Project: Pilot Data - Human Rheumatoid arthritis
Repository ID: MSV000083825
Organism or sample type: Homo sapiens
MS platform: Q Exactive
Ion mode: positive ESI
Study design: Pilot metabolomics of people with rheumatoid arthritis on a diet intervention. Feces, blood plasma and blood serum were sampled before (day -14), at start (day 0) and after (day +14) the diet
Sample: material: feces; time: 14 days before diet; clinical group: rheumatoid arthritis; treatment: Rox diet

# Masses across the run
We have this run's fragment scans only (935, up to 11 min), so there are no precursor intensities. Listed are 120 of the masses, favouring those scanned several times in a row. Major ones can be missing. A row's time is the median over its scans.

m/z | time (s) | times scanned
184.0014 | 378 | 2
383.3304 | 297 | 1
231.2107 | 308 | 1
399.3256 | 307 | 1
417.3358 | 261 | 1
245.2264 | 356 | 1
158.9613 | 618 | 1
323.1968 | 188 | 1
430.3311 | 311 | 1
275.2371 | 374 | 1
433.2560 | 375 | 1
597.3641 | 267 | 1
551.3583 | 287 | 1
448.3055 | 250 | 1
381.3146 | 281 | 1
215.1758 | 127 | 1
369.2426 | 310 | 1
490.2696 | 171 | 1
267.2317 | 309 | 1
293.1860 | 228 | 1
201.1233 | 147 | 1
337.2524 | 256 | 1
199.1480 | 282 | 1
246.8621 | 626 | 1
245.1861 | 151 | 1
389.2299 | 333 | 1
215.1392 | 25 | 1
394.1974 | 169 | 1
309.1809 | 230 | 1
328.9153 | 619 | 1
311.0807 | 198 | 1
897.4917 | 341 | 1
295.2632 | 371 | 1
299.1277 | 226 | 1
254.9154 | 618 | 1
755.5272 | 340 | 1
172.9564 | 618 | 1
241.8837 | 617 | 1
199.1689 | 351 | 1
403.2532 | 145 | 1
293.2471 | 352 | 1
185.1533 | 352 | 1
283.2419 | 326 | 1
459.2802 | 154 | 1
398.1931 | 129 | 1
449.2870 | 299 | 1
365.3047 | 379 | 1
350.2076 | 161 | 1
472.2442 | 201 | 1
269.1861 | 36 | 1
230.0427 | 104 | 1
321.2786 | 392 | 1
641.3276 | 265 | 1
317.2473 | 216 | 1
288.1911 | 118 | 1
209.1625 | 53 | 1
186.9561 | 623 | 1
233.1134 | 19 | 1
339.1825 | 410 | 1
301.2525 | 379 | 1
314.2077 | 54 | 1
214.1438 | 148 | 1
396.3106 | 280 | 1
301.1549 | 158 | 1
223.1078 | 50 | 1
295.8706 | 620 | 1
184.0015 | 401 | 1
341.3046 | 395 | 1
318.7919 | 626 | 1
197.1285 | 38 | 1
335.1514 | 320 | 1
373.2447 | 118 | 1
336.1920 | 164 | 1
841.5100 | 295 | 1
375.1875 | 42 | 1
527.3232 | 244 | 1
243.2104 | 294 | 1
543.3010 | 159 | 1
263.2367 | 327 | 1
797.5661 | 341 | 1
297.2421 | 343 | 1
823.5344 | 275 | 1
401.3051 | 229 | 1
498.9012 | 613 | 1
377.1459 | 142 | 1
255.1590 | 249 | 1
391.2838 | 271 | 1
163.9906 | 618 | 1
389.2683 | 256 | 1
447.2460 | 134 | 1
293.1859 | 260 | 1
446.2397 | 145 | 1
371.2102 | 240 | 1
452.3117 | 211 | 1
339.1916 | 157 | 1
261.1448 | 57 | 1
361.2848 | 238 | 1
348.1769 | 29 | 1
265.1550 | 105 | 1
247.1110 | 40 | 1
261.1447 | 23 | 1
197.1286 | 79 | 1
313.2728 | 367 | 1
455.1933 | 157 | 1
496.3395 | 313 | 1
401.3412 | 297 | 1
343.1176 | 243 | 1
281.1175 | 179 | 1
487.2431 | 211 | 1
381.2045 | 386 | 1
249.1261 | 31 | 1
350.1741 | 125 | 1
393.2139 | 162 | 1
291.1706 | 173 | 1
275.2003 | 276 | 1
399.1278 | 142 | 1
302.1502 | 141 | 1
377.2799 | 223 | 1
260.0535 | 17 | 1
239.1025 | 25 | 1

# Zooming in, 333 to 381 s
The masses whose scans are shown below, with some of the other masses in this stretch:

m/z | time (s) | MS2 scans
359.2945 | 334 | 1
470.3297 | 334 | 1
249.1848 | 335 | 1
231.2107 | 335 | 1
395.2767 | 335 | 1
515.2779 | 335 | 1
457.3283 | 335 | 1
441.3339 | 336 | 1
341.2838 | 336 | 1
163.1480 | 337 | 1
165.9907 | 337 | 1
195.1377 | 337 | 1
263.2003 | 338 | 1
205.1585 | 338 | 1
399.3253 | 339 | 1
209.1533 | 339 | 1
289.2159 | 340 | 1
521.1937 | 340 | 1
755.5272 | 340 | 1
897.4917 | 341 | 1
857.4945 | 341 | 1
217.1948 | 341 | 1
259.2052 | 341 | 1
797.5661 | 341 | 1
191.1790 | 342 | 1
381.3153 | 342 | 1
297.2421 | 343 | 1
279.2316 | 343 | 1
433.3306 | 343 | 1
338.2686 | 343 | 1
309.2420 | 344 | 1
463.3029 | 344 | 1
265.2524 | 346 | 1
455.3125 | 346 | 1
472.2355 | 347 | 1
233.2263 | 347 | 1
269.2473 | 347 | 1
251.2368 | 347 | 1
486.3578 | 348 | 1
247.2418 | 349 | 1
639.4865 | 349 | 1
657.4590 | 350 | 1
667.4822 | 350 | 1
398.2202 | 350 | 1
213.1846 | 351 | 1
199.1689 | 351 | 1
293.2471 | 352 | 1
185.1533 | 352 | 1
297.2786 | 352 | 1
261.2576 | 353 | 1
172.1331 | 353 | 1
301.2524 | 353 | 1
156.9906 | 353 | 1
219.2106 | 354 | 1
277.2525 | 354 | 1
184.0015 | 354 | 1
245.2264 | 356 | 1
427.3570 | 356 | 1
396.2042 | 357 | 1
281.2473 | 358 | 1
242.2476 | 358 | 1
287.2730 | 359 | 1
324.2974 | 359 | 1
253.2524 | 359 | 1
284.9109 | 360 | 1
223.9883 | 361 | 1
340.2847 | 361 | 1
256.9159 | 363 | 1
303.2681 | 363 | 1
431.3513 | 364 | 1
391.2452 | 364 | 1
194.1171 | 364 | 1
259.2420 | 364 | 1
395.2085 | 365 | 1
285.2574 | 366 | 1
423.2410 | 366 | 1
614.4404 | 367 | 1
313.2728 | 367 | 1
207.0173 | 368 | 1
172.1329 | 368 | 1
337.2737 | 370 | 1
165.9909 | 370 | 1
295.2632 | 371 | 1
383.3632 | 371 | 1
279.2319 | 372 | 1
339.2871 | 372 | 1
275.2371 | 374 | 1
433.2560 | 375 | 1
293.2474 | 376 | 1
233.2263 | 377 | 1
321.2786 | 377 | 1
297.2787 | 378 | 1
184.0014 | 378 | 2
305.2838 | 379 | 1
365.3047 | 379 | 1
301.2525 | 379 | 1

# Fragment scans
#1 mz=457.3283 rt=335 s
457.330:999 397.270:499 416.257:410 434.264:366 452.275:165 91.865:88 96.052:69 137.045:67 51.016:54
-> Best ion formula, uncertain: C27H46NaO4+. Another ion of the same compound would help confirm this.

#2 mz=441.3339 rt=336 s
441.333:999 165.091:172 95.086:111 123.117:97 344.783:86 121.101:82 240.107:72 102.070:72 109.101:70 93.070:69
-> Best ion formula, uncertain: C27H46NaO3+.
Peak assignments:
441.333 = C27H46NaO3+ (precursor)
165.091 = C10H13O2+
123.117 = C9H15+
121.101 = C9H13+
109.101 = C8H13+
95.086 = C7H11+
93.070 = C7H9+
Possible structures for C27H46O3 [M+Na]+ (probability):
Cc1c(C)c2c(c(C)c1O)CCC(C)(CCCCCCCCCCCCCCO)O2 (0.16)
cholestan-6-oxo-3,5-diol (LMST01010126), CC(C)CCCC(C)C1CCC2C3CC(=O)C4(O)CC(O)CCC4(C)C3CCC12C (0.04)
none of these (0.80)

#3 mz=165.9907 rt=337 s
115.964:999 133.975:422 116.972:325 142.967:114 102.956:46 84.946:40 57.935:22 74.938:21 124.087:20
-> Likely inorganic or metal-containing ion.

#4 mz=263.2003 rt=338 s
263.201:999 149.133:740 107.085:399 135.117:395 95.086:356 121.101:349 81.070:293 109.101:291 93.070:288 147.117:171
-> The ion is C17H27O2+.
Peak assignments:
263.201 = C17H27O2+ (precursor)
149.133 = C11H17+
147.117 = C11H15+
135.117 = C10H15+
121.101 = C9H13+
109.101 = C8H13+
107.085 = C8H11+
95.086 = C7H11+
93.070 = C7H9+
81.070 = C6H9+

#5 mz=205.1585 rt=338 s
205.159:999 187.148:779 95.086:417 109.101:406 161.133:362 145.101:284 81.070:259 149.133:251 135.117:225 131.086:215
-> The ion is C14H21O+.
Peak assignments:
205.159 = C14H21O+ (precursor)
187.148 = C14H19+ (loss of H2O)
161.133 = C12H17+ (loss of C2H4O)
149.133 = C11H17+ (loss of C3H4O)
145.101 = C11H13+ (loss of C3H8O)
135.117 = C10H15+ (loss of C4H6O)
131.086 = C10H11+ (loss of C4H10O)
109.101 = C8H13+ (loss of C6H8O)
95.086 = C7H11+
81.070 = C6H9+

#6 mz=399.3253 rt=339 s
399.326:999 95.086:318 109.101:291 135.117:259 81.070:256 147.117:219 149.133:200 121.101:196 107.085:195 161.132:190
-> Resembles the [M+H-2H2O]+ spectrum of ChenoDeoxyCholic acid (CC(CCC(=O)O)C1CCC2C3C(O)CC4CC(O)CCC4(C)C3CCC12C, m/z 357.2788); the precursor differs by +C3H6. Ion formula C27H43O2+.
Peak assignments:
399.326 = C27H43O2+ (precursor)
161.132 = C12H17+
149.133 = C11H17+
147.117 = C11H15+
135.117 = C10H15+
121.101 = C9H13+
109.101 = C8H13+
107.085 = C8H11+
95.086 = C7H11+
81.070 = C6H9+

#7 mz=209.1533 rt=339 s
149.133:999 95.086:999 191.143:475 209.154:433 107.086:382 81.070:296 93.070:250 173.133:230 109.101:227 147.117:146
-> The ion is C13H21O2+.
Peak assignments:
209.154 = C13H21O2+ (precursor)
191.143 = C13H19O+ (loss of H2O)
173.133 = C13H17+ (loss of 2 H2O)
149.133 = C11H17+ (loss of C2H4O2)
147.117 = C11H15+ (loss of C2H6O2)
109.101 = C8H13+
107.086 = C8H11+
95.086 = C7H11+
93.070 = C7H9+
81.070 = C6H9+

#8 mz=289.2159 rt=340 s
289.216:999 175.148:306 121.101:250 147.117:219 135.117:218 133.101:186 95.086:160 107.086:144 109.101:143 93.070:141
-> The ion is C19H29O2+.
Peak assignments:
289.216 = C19H29O2+ (precursor)
175.148 = C13H19+
147.117 = C11H15+
135.117 = C10H15+
133.101 = C10H13+
121.101 = C9H13+
109.101 = C8H13+
107.086 = C8H11+
95.086 = C7H11+
93.070 = C7H9+

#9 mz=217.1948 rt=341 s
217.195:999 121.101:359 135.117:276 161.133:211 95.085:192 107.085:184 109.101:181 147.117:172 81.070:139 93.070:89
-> The ion is C16H25+.
Peak assignments:
217.195 = C16H25+ (precursor)
161.133 = C12H17+ (loss of C4H8)
147.117 = C11H15+ (loss of C5H10)
135.117 = C10H15+ (loss of C6H10)
121.101 = C9H13+ (loss of C7H12)
109.101 = C8H13+
107.085 = C8H11+
95.085 = C7H11+
93.070 = C7H9+
81.070 = C6H9+

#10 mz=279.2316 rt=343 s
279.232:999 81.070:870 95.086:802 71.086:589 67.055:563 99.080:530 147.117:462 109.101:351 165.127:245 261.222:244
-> The ion is C18H31O2+.
Peak assignments:
279.232 = C18H31O2+ (precursor)
261.222 = C18H29O+ (loss of H2O)
165.127 = C11H17O+
147.117 = C11H15+
109.101 = C8H13+
99.080 = C6H11O+
95.086 = C7H11+
81.070 = C6H9+
71.086 = C5H11+
67.055 = C5H7+

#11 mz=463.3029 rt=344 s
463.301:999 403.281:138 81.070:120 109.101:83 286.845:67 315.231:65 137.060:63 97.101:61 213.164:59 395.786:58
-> Best ion formula, uncertain: C25H44NaO6+.
Peak assignments:
463.301 = C25H44NaO6+ (precursor)
403.281 = C23H40NaO4+ (loss of C2H4O2)
315.231 = C19H32NaO2+
213.164 = C16H21+
137.060 = C8H9O2+
109.101 = C8H13+
97.101 = C7H13+
81.070 = C6H9+

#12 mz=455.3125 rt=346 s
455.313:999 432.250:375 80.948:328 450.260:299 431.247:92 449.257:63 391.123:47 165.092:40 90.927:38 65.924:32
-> The ion is C27H44NaO4+. Another ion of the same compound would help confirm this. Some main peaks are unassigned, so the spectrum may be mixed.

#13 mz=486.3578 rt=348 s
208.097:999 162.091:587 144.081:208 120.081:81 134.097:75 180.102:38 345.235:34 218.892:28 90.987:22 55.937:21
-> Best ion formula, uncertain: C30H48NO4+.
Peak assignments:
208.097 = C11H14NO3+
162.091 = C10H12NO+
144.081 = C10H10N+
134.097 = C9H12N+
120.081 = C8H10N+

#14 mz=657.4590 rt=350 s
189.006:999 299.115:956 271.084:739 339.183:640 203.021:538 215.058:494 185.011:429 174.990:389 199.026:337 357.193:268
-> Formula candidates: C35H66N2O7P+, score 0.47.

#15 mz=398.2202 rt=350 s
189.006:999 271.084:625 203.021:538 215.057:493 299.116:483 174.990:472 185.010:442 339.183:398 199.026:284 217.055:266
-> Formula candidates: C17H36NO7S+, score 0.10.

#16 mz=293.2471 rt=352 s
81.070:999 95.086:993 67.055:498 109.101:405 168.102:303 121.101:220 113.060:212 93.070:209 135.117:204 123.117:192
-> A weak lead: FA 18:3 methyl ester, C19H32O2, [M+H]+.
Peak assignments:
135.117 = C10H15+
123.117 = C9H15+
121.101 = C9H13+
113.060 = C6H9O2+
109.101 = C8H13+
95.086 = C7H11+
93.070 = C7H9+
81.070 = C6H9+
67.055 = C5H7+

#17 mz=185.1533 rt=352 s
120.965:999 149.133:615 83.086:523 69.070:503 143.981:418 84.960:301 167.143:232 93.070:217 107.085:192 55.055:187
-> The ion is C11H21O2+.
Peak assignments:
167.143 = C11H19O+ (loss of H2O)
149.133 = C11H17+ (loss of 2 H2O)
107.085 = C8H11+
93.070 = C7H9+
83.086 = C6H11+
69.070 = C5H9+
55.055 = C4H7+

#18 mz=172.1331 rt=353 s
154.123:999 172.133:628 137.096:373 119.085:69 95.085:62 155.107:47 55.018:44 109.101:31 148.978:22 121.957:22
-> Level 2: gabapentin | C9H17NO2 | [M+H]+ | NCC1(CC(=O)O)CCCCC1. (Organic acids and derivatives / Carboxylic acids and derivatives).
Peak assignments:
172.133 = C9H18NO2+ (precursor)
155.107 = C9H15O2+ (loss of NH3)
154.123 = C9H16NO+ (loss of H2O)
137.096 = C9H13O+ (loss of H2O + NH3)
119.085 = C9H11+ (loss of 2 H2O + NH3)
109.101 = C8H13+ (loss of CH5NO2)
95.085 = C7H11+ (loss of C2H7NO2)
55.018 = C3H3O+

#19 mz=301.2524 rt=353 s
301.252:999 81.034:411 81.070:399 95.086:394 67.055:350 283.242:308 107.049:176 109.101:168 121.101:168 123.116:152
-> The ion is C21H33O+.
Peak assignments:
301.252 = C21H33O+ (precursor)
283.242 = C21H31+ (loss of H2O)
123.116 = C9H15+
121.101 = C9H13+
109.101 = C8H13+
107.049 = C7H7O+
95.086 = C7H11+
81.070 = C6H9+
81.034 = C5H5O+
67.055 = C5H7+
Possible structures (probability):
2-[(1E,8Z,11Z)-heptadeca-1,8,11-trienyl]furan, CCCCCC=CCC=CCCCCCC=Cc1ccco1 as [M+H]+ (0.26)
1,4-Epoxy-16-hydroxyheneicos-1,3,12,14-tetraene, CCCCCC(O)C=CC=CCCCCCCCc1ccco1 as [M+H-H2O]+ (0.09)
none of these (0.65)

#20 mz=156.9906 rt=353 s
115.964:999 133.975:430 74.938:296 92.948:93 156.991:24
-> Likely inorganic or metal-containing ion.

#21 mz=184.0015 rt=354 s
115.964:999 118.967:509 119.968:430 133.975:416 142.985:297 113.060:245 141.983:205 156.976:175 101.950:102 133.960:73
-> Likely inorganic or metal-containing ion.

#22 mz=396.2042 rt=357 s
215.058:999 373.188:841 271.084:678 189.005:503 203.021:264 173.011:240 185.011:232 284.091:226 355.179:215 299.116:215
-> Likely metal adduct ion.

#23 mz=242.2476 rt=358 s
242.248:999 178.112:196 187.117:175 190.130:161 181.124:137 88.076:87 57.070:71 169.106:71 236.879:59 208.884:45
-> The ion is C15H32NO+. This scan alone may not settle the call.

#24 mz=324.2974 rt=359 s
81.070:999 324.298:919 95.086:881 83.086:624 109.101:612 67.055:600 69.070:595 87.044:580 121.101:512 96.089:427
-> Best ion formula, uncertain: C21H39O2+. What was isolated is the M+1 isotope of that ion.

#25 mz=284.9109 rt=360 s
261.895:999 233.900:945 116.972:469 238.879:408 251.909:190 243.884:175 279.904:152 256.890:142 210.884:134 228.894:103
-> Likely inorganic or metal-containing ion.

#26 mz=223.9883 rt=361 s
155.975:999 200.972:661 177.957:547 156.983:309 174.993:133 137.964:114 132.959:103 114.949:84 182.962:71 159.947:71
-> Likely inorganic or metal-containing ion.

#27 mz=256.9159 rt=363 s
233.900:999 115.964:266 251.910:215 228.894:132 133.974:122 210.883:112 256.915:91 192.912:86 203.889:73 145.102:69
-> Likely inorganic or metal-containing ion.

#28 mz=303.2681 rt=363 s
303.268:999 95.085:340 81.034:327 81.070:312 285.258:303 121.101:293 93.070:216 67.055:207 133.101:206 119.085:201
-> The ion is C21H35O+.
Peak assignments:
303.268 = C21H35O+ (precursor)
285.258 = C21H33+ (loss of H2O)
133.101 = C10H13+
121.101 = C9H13+
119.085 = C9H11+
95.085 = C7H11+
93.070 = C7H9+
81.070 = C6H9+
81.034 = C5H5O+
67.055 = C5H7+

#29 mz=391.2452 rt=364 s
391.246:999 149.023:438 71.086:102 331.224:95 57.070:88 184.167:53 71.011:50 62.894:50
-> Likely formula C21H36O5 ([M+Na]+, ion C21H36NaO5+). This scan alone may not settle the call.
Peak assignments:
391.246 = C21H36NaO5+ (precursor)
331.224 = C19H32NaO3+ (loss of C2H4O2)
149.023 = C8H5O3+
71.086 = C5H11+
71.011 = CH4NaO2+
57.070 = C4H9+
Possible structures for C21H36O5 [M+Na]+ (probability):
[(2R,4R)-2-acetyloxy-1-hydroxyheptadec-16-yn-4-yl] acetate, C#CCCCCCCCCCCCC(CC(CO)OC(C)=O)OC(C)=O (0.08)
1,2r-diacetoxy-4r-hydroxy-n-heptadeca-16-yne, C#CCCCCCCCCCCCC(O)CC(COC(C)=O)OC(C)=O (0.05)
none of these (0.87)

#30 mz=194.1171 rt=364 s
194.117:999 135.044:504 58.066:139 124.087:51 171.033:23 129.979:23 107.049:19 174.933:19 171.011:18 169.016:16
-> [M]+ of C11H16NO2; best candidate, uncertain: (4-carboxyphenyl)methyl-trimethylazanium, C[N+](C)(C)Cc1ccc(C(=O)O)cc1.
Peak assignments:
194.117 = C11H16NO2+ (precursor)
135.044 = C8H7O2+ (loss of C3H9N)
58.066 = C3H8N+
Possible structures for C11H16NO2 [M]+ (probability):
(4-carboxyphenyl)methyl-trimethylazanium, C[N+](C)(C)Cc1ccc(C(=O)O)cc1 (0.57)
(3-carboxyphenyl)methyl-trimethylazanium, C[N+](C)(C)Cc1cccc(C(=O)O)c1 (0.06)
none of these (0.37)

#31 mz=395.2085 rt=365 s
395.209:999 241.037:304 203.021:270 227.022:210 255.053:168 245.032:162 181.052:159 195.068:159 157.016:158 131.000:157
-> Likely metal adduct ion.

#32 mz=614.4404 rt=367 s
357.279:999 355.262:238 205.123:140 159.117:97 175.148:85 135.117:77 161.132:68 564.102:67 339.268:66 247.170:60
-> Formula candidates: C37H60NO6+, score 0.67. Assuming C37H60NO6+: fragments: 357.279 C24H37O2+, 355.262 C24H35O2+, 339.268 C24H35O+, 247.170 C16H23O2+, 205.123 C13H17O2+, 175.148 C13H19+, 161.132 C12H17+, 159.117 C12H15+, 135.117 C10H15+.

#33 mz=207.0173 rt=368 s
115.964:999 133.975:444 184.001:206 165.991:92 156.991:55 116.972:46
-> Likely inorganic or metal-containing ion. This scan alone may not settle the call.

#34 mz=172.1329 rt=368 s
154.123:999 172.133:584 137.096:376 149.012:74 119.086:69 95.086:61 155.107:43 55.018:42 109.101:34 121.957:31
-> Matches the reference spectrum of gabapentin. Formula C9H17NO2, ion [M+H]+, structure NCC1(CC(=O)O)CCCCC1. No standard was run, so an isomer is possible. Compound class: Organic acids and derivatives > Carboxylic acids and derivatives.
Peak assignments:
172.133 = C9H18NO2+ (precursor)
155.107 = C9H15O2+ (loss of NH3)
154.123 = C9H16NO+ (loss of H2O)
137.096 = C9H13O+ (loss of H2O + NH3)
119.086 = C9H11+ (loss of 2 H2O + NH3)
109.101 = C8H13+ (loss of CH5NO2)
95.086 = C7H11+ (loss of C2H7NO2)
55.018 = C3H3O+

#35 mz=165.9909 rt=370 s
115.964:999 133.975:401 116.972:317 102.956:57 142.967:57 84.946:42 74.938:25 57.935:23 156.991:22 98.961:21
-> Likely inorganic or metal-containing ion.

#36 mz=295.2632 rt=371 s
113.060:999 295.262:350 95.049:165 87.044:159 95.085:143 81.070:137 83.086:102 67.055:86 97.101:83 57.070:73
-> The ion is C19H35O2+.
Peak assignments:
295.262 = C19H35O2+ (precursor)
113.060 = C6H9O2+
97.101 = C7H13+
95.085 = C7H11+
95.049 = C6H7O+
87.044 = C4H7O2+
83.086 = C6H11+
81.070 = C6H9+
67.055 = C5H7+
57.070 = C4H9+

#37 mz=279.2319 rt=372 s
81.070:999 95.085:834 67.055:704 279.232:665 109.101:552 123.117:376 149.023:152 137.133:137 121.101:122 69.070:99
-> The ion is C18H31O2+. Likely class: Fatty Acyls.
Peak assignments:
279.232 = C18H31O2+ (precursor)
137.133 = C10H17+
123.117 = C9H15+
121.101 = C9H13+
109.101 = C8H13+
95.085 = C7H11+
81.070 = C6H9+
69.070 = C5H9+
67.055 = C5H7+

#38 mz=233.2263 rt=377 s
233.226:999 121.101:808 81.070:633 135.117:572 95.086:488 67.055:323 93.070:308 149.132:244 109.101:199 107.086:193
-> The ion is C17H29+.
Peak assignments:
233.226 = C17H29+ (precursor)
149.132 = C11H17+ (loss of C6H12)
135.117 = C10H15+ (loss of C7H14)
121.101 = C9H13+
109.101 = C8H13+
107.086 = C8H11+
95.086 = C7H11+
93.070 = C7H9+
81.070 = C6H9+
67.055 = C5H7+

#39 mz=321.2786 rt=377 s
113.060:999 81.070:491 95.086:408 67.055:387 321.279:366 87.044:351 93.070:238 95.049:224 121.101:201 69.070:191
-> Likely formula C21H36O2 ([M+H]+, ion C21H37O2+).
Peak assignments:
321.279 = C21H37O2+ (precursor)
121.101 = C9H13+
113.060 = C6H9O2+
95.086 = C7H11+
95.049 = C6H7O+
93.070 = C7H9+
87.044 = C4H7O2+
81.070 = C6H9+
69.070 = C5H9+
67.055 = C5H7+

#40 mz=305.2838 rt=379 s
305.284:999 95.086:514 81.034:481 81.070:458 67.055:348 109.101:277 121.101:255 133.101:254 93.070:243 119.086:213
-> The ion is C21H37O+.
Peak assignments:
305.284 = C21H37O+ (precursor)
133.101 = C10H13+
121.101 = C9H13+
119.086 = C9H11+
109.101 = C8H13+
95.086 = C7H11+
93.070 = C7H9+
81.070 = C6H9+
81.034 = C5H5O+
67.055 = C5H7+

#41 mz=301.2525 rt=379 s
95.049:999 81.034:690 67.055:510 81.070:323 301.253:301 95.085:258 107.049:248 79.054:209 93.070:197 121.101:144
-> The ion is C21H33O+.
Peak assignments:
301.253 = C21H33O+ (precursor)
121.101 = C9H13+
107.049 = C7H7O+
95.085 = C7H11+
95.049 = C6H7O+
93.070 = C7H9+
81.070 = C6H9+
81.034 = C5H5O+
79.054 = C6H7+
67.055 = C5H7+
Possible structures (probability):
2-[(1E,8Z,11Z)-heptadeca-1,8,11-trienyl]furan, CCCCCC=CCC=CCCCCCC=Cc1ccco1 as [M+H]+ (0.29)
1,4-Epoxy-16-hydroxyheneicos-1,3,12,14-tetraene, CCCCCC(O)C=CC=CCCCCCCCc1ccco1 as [M+H-H2O]+ (0.09)
none of these (0.62)

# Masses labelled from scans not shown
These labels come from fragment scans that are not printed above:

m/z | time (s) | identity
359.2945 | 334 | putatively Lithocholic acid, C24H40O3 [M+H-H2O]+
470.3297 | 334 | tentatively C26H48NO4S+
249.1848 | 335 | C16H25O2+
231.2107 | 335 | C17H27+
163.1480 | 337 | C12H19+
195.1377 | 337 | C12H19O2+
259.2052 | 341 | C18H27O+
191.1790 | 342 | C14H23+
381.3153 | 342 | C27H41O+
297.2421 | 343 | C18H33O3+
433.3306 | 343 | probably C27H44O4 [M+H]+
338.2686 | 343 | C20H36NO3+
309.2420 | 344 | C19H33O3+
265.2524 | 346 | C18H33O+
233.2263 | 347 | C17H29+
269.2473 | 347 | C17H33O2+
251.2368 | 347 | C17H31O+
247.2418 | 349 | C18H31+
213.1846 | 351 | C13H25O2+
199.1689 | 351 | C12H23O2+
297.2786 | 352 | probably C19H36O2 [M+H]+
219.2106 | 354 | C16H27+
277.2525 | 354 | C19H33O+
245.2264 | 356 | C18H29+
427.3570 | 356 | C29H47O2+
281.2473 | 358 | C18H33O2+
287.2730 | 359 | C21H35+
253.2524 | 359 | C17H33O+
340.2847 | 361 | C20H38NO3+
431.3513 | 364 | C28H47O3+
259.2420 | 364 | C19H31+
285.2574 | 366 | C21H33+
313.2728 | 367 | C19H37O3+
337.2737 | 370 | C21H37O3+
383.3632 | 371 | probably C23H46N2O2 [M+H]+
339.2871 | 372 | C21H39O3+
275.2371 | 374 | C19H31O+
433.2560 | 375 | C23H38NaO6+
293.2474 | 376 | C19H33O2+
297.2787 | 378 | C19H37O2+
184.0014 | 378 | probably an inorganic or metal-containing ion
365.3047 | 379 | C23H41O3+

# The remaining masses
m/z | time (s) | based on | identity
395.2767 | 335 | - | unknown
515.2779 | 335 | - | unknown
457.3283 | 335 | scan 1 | tentatively C27H46NaO4+
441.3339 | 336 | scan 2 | tentatively C27H46NaO3+
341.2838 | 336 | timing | probably [M+H-2H2O]+ of the molecule that gives 359.2945 (putatively Lithocholic acid)
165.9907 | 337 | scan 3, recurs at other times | probably an inorganic or metal-containing ion (perhaps background, or a peak's tail)
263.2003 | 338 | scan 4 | C17H27O2+
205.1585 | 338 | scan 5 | C14H21O+
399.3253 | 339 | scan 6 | C27H43O2+
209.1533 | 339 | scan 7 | C13H21O2+
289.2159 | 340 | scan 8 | C19H29O2+
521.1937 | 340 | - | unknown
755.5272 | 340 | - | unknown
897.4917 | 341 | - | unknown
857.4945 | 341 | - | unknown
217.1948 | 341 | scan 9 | C16H25+
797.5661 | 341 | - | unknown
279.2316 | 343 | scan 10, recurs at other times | C18H31O2+ (perhaps background, or a peak's tail)
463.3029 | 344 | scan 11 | tentatively C25H44NaO6+
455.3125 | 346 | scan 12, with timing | probably [M+Na]+ of the molecule that gives 433.3306 (C27H44O4)
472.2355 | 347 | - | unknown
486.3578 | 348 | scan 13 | tentatively C30H48NO4+
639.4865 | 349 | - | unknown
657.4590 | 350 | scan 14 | unknown
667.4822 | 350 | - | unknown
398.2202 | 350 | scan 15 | unknown
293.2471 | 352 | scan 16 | tentatively FA 18:3 methyl ester, C19H32O2 [M+H]+
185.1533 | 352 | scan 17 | C11H21O2+
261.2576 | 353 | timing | probably [M+H-2H2O]+ of the molecule that gives 297.2786 (C19H36O2)
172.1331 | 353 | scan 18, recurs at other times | putatively gabapentin, C9H17NO2 [M+H]+ (perhaps background, or a peak's tail)
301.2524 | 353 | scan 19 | C21H33O+
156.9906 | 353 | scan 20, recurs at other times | probably an inorganic or metal-containing ion (perhaps background, or a peak's tail)
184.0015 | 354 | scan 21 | probably an inorganic or metal-containing ion
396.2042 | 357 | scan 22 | probably a metal adduct ion
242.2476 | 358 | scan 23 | probably C15H32NO+
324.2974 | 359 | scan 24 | perhaps an isotope peak of C21H39O2+
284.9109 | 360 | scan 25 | probably an inorganic or metal-containing ion
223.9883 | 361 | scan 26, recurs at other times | probably an inorganic or metal-containing ion (perhaps background, or a peak's tail)
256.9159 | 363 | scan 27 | probably an inorganic or metal-containing ion
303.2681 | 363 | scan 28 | C21H35O+
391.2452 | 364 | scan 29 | probably C21H36O5 [M+Na]+
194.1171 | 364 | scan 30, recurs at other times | tentatively (4-carboxyphenyl)methyl-trimethylazanium, C11H16NO2 [M]+, usually a lab contaminant (perhaps background, or a peak's tail)
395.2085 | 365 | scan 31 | probably a metal adduct ion
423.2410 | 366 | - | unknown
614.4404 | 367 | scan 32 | unknown
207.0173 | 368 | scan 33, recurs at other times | probably an inorganic or metal-containing ion (perhaps background, or a peak's tail)
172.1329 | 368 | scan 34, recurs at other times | putatively gabapentin, C9H17NO2 [M+H]+ (perhaps background, or a peak's tail)
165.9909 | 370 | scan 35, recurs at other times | probably an inorganic or metal-containing ion (perhaps background, or a peak's tail)
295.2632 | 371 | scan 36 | C19H35O2+
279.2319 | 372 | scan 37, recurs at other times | C18H31O2+ (perhaps background, or a peak's tail)
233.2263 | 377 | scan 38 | C17H29+
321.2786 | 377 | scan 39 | probably C21H36O2 [M+H]+
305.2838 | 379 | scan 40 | C21H37O+
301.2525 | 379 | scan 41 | C21H33O+

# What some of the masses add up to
- At 334 s, 2 masses probably come from one molecule, putatively Lithocholic acid (C24H40O3): 359.2945 [M+H-H2O]+ and 341.2838 [M+H-2H2O]+.
- At 343 s, 2 masses probably come from one molecule, C27H44O4: 433.3306 [M+H]+ and 455.3125 [M+Na]+.
- At 352 s, 2 masses probably come from one molecule, C19H36O2: 297.2786 [M+H]+ and 261.2576 [M+H-2H2O]+.